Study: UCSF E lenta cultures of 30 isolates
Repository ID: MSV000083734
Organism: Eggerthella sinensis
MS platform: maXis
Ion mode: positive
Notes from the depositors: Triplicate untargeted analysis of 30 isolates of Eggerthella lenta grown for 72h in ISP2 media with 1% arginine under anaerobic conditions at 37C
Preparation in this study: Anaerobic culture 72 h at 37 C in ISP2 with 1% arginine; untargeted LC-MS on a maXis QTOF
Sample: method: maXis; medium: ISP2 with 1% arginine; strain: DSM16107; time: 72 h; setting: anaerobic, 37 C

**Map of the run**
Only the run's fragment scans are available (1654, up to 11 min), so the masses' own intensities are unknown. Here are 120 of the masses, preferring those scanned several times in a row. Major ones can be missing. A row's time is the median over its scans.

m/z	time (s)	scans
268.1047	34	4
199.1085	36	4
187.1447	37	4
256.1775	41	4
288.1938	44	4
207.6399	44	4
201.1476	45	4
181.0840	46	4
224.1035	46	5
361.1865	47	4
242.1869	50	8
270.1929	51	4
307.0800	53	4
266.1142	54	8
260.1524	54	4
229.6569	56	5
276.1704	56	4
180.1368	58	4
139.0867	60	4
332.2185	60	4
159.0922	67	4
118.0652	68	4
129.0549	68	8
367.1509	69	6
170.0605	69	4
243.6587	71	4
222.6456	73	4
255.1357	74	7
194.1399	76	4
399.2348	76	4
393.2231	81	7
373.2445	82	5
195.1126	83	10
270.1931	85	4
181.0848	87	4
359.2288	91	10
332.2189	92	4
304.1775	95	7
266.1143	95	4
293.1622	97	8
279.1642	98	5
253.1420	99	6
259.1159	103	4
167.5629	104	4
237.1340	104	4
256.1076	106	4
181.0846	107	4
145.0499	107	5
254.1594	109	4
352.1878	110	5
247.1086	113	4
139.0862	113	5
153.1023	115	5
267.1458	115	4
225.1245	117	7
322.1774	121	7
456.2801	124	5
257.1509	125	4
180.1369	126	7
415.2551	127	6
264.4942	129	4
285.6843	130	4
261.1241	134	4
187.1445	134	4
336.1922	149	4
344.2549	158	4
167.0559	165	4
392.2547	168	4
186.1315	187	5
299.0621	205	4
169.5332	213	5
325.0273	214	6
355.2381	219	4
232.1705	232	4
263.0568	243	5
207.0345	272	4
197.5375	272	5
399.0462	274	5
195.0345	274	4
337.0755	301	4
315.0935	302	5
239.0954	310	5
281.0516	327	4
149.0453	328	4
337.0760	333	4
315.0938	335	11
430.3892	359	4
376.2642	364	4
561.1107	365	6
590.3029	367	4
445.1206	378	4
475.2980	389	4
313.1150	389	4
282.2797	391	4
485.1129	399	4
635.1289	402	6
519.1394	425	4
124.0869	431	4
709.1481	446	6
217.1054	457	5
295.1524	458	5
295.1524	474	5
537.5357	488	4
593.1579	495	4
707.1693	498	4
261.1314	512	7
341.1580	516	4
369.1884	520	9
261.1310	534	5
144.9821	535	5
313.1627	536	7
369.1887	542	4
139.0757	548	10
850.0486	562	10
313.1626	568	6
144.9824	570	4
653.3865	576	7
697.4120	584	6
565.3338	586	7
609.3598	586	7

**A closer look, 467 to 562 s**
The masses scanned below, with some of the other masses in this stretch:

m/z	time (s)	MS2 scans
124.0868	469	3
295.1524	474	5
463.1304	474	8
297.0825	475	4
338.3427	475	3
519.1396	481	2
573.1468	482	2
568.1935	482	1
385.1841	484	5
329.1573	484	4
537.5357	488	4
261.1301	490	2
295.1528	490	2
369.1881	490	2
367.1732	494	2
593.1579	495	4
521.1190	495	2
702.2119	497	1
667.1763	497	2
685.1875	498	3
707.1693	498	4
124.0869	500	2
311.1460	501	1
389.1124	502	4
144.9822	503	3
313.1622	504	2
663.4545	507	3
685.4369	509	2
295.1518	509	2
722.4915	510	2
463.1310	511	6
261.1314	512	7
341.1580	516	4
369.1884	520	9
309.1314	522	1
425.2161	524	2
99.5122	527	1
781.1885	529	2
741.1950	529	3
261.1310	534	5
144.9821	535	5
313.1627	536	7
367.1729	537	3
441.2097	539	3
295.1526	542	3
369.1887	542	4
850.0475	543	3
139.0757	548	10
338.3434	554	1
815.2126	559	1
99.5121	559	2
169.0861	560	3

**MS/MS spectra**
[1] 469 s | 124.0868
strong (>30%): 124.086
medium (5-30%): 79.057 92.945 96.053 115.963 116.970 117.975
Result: The ion is C6H10N3+. A better scan would help confirm this.

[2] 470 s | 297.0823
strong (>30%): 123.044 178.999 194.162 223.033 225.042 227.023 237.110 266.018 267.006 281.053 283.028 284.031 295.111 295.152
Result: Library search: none. Formula: undetermined.

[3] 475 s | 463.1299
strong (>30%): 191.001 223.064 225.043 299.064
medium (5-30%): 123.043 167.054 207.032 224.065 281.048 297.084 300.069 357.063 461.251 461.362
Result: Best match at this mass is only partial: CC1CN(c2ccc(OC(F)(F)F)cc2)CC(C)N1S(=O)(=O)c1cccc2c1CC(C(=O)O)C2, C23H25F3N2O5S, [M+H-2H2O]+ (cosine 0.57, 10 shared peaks). Formula: undetermined.

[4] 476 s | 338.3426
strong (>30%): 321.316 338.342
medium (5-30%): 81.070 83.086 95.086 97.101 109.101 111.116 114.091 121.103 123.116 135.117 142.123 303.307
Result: C22H43NO, seen as [M+H]+: FA 22:1 amide. Double-bond position and branching are not determined. Compound class: fatty acid amide.
Peak assignments: 338.342 C22H44NO+ (precursor) | 321.316 C22H41O+ (loss of NH3) | 303.307 C22H39+ (loss of H2O + NH3) | 142.123 C8H16NO+ (loss of C14H28) | 135.117 C10H15+ | 114.091 C6H12NO+ | 111.116 C8H15+ | 109.101 C8H13+ | 97.101 C7H13+ | 95.086 C7H11+ | 83.086 C6H11+ | 81.070 C6H9+

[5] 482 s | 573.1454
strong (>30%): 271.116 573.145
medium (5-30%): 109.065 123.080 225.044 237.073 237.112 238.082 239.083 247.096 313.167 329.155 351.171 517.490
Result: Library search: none. Formula: undetermined. Fragments with one fitting formula: 109.065 C7H9O+.

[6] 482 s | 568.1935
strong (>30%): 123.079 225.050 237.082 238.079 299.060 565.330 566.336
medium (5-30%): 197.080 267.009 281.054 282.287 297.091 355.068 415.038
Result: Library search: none. Formula: undetermined.

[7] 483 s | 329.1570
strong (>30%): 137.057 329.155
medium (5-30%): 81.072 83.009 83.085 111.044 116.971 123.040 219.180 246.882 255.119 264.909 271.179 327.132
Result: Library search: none. Formula: undetermined.

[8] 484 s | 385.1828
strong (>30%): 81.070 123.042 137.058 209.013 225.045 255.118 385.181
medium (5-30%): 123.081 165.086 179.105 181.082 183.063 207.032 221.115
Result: Reads as siloxane background ion. A better scan would help confirm this.

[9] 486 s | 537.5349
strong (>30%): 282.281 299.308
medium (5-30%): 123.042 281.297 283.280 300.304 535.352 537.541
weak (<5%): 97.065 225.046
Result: [M+H]+ of C34H68N2O2; a weak lead is N-[2-(hexadecanoylamino)ethyl]hexadecanamide, CCCCCCCCCCCCCCCC(=O)NCCNC(=O)CCCCCCCCCCCCCCC or something close to it. Likely class: Fatty Acyls.
Peak assignments: 537.541 C34H69N2O2+ (precursor) | 299.308 C18H39N2O+ | 282.281 C18H36NO+ | 281.297 C18H37N2+ | 97.065 C6H9O+

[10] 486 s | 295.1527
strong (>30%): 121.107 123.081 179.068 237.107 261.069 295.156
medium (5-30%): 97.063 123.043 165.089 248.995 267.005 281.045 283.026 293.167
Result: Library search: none. Formula: undetermined.

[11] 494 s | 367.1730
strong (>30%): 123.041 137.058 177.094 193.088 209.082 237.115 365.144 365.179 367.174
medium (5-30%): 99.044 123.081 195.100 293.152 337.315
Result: Best ion formula, uncertain: C17H28NaO7+. This spectrum alone may not be enough to confirm it. Much of the strong signal is not assigned to this ion.

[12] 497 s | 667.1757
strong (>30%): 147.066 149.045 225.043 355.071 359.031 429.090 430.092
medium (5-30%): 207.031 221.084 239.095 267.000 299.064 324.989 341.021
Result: Reads as siloxane background ion.

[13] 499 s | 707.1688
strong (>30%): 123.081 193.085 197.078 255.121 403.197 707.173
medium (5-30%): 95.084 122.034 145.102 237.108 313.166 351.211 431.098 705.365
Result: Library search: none. Formula: undetermined. Fragments with one fitting formula: 145.102 C11H13+, 123.081 C8H11O+.

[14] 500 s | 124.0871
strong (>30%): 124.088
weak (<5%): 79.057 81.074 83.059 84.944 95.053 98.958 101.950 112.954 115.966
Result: Best ion formula, uncertain: C6H10N3+.

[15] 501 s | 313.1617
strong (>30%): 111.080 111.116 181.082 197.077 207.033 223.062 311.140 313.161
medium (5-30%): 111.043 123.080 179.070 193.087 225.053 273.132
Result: Best ion formula, uncertain: C14H26NaO6+. This spectrum alone may not be enough to confirm it.

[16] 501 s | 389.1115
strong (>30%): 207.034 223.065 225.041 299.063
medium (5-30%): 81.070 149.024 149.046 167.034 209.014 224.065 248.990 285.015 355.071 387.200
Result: Reads as siloxane background ion.

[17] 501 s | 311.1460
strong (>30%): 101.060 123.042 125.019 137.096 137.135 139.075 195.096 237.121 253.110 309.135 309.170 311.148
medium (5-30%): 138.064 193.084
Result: Best ion formula, uncertain: C14H24NaO6+. A better scan would help confirm this. Much of the strong signal is not assigned to this ion.

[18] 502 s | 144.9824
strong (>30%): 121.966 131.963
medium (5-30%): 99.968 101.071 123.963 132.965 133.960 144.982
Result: Reads as inorganic or metal-containing ion.

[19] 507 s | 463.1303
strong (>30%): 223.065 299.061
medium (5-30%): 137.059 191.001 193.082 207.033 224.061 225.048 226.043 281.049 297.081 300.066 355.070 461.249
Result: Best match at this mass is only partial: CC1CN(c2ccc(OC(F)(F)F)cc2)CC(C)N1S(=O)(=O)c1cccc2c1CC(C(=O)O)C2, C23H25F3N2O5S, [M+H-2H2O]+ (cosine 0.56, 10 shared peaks). Formula: undetermined.

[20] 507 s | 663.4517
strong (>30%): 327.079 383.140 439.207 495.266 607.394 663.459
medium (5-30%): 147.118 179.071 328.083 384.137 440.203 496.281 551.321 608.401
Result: Likely Tris(2,4-di-tert-butylphenyl)phosphate, CC(C)(C)c1ccc(OP(=O)(Oc2ccc(C(C)(C)C)cc2C(C)(C)C)Oc2ccc(C(C)(C)C)cc2C(C)(C)C)c(C(C)(C)C)c1 (C42H63O4P, [M+H]+). Likely class: Organic phosphoric acids and derivatives.
Peak assignments: 663.459 C42H64O4P+ (precursor) | 608.401 C38H57O4P+• | 607.394 C38H56O4P+ (loss of C4H8) | 495.266 C30H40O4P+ (loss of C12H24) | 439.207 C26H32O4P+ | 383.140 C22H24O4P+
Possible structures for C42H63O4P [M+H]+ (probability): Tris(2,4-di-tert-butylphenyl)phosphate, CC(C)(C)c1ccc(OP(=O)(Oc2ccc(C(C)(C)C)cc2C(C)(C)C)Oc2ccc(C(C)(C)C)cc2C(C)(C)C)c(C(C)(C)C)c1: 0.71 | other: 0.29

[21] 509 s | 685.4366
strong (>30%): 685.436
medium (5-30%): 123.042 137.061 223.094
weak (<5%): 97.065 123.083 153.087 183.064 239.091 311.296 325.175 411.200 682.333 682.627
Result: Elutes with scan 20, and together they fit one molecule, C42H63O4P, as [M+H]+ there and [M+Na]+ here. That would make the ion C42H63NaO4P+.

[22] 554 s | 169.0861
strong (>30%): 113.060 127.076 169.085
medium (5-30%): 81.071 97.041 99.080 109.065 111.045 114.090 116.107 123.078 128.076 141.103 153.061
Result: The ion is C9H13O3+.
Peak assignments: 169.085 C9H13O3+ (precursor) | 127.076 C7H11O2+ (loss of C2H2O) | 113.060 C6H9O2+ (loss of C3H4O) | 111.045 C6H7O2+ (loss of C3H6O) | 109.065 C7H9O+ (loss of C2H4O2) | 99.080 C6H11O+ (loss of C3H2O2) | 81.071 C6H9+ (loss of C3H4O3)

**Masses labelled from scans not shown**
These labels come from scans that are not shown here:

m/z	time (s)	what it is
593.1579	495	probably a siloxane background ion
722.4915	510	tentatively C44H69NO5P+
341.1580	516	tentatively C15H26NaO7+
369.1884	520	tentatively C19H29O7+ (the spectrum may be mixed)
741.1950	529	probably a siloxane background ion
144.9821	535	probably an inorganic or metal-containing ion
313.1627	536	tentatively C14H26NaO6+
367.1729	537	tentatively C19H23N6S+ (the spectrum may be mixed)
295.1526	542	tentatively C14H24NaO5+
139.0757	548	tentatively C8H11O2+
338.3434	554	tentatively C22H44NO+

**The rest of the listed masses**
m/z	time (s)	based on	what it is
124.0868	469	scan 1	probably C6H10N3+
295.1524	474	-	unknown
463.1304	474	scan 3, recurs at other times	unknown (perhaps background, or a peak's tail)
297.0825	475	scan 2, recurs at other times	unknown (perhaps background, or a peak's tail)
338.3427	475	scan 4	putatively FA 22:1 amide, C22H43NO [M+H]+, usually a lab contaminant
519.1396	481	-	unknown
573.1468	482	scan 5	unknown
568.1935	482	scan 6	unknown
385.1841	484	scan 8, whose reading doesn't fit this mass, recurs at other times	unknown (perhaps background, or a peak's tail)
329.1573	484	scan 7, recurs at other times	unknown (perhaps background, or a peak's tail)
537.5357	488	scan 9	tentatively N-[2-(hexadecanoylamino)ethyl]hexadecanamide or an isomer, C34H68N2O2 [M+H]+, usually a lab contaminant
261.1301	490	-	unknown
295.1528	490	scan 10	unknown
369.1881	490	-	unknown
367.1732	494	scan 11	tentatively C17H28NaO7+ (the spectrum may be mixed)
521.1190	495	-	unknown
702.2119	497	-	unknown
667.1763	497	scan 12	probably a siloxane background ion
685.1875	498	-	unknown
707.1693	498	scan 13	unknown
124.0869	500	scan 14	tentatively C6H10N3+
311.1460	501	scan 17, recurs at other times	tentatively C14H24NaO6+ (the spectrum may be mixed) (perhaps background, or a peak's tail)
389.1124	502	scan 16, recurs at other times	probably a siloxane background ion (perhaps background, or a peak's tail)
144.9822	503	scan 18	probably an inorganic or metal-containing ion
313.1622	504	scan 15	tentatively C14H26NaO6+
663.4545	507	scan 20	likely Tris(2,4-di-tert-butylphenyl)phosphate, C42H63O4P [M+H]+, usually a lab contaminant
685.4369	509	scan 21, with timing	probably [M+Na]+ of the molecule that gives 663.4545 (likely Tris(2,4-di-tert-butylphenyl)phosphate), usually a lab contaminant
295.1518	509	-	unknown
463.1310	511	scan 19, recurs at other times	unknown (perhaps background, or a peak's tail)
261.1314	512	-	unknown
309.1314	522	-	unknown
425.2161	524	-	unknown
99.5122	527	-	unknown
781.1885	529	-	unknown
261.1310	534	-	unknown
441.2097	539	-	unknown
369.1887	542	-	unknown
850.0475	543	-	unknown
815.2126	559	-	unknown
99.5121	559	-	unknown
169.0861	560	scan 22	C9H13O3+

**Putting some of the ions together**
- At 507 s, 2 masses probably come from one molecule, likely Tris(2,4-di-tert-butylphenyl)phosphate (C42H63O4P), usually a lab contaminant: 663.4545 [M+H]+ and 685.4369 [M+Na]+.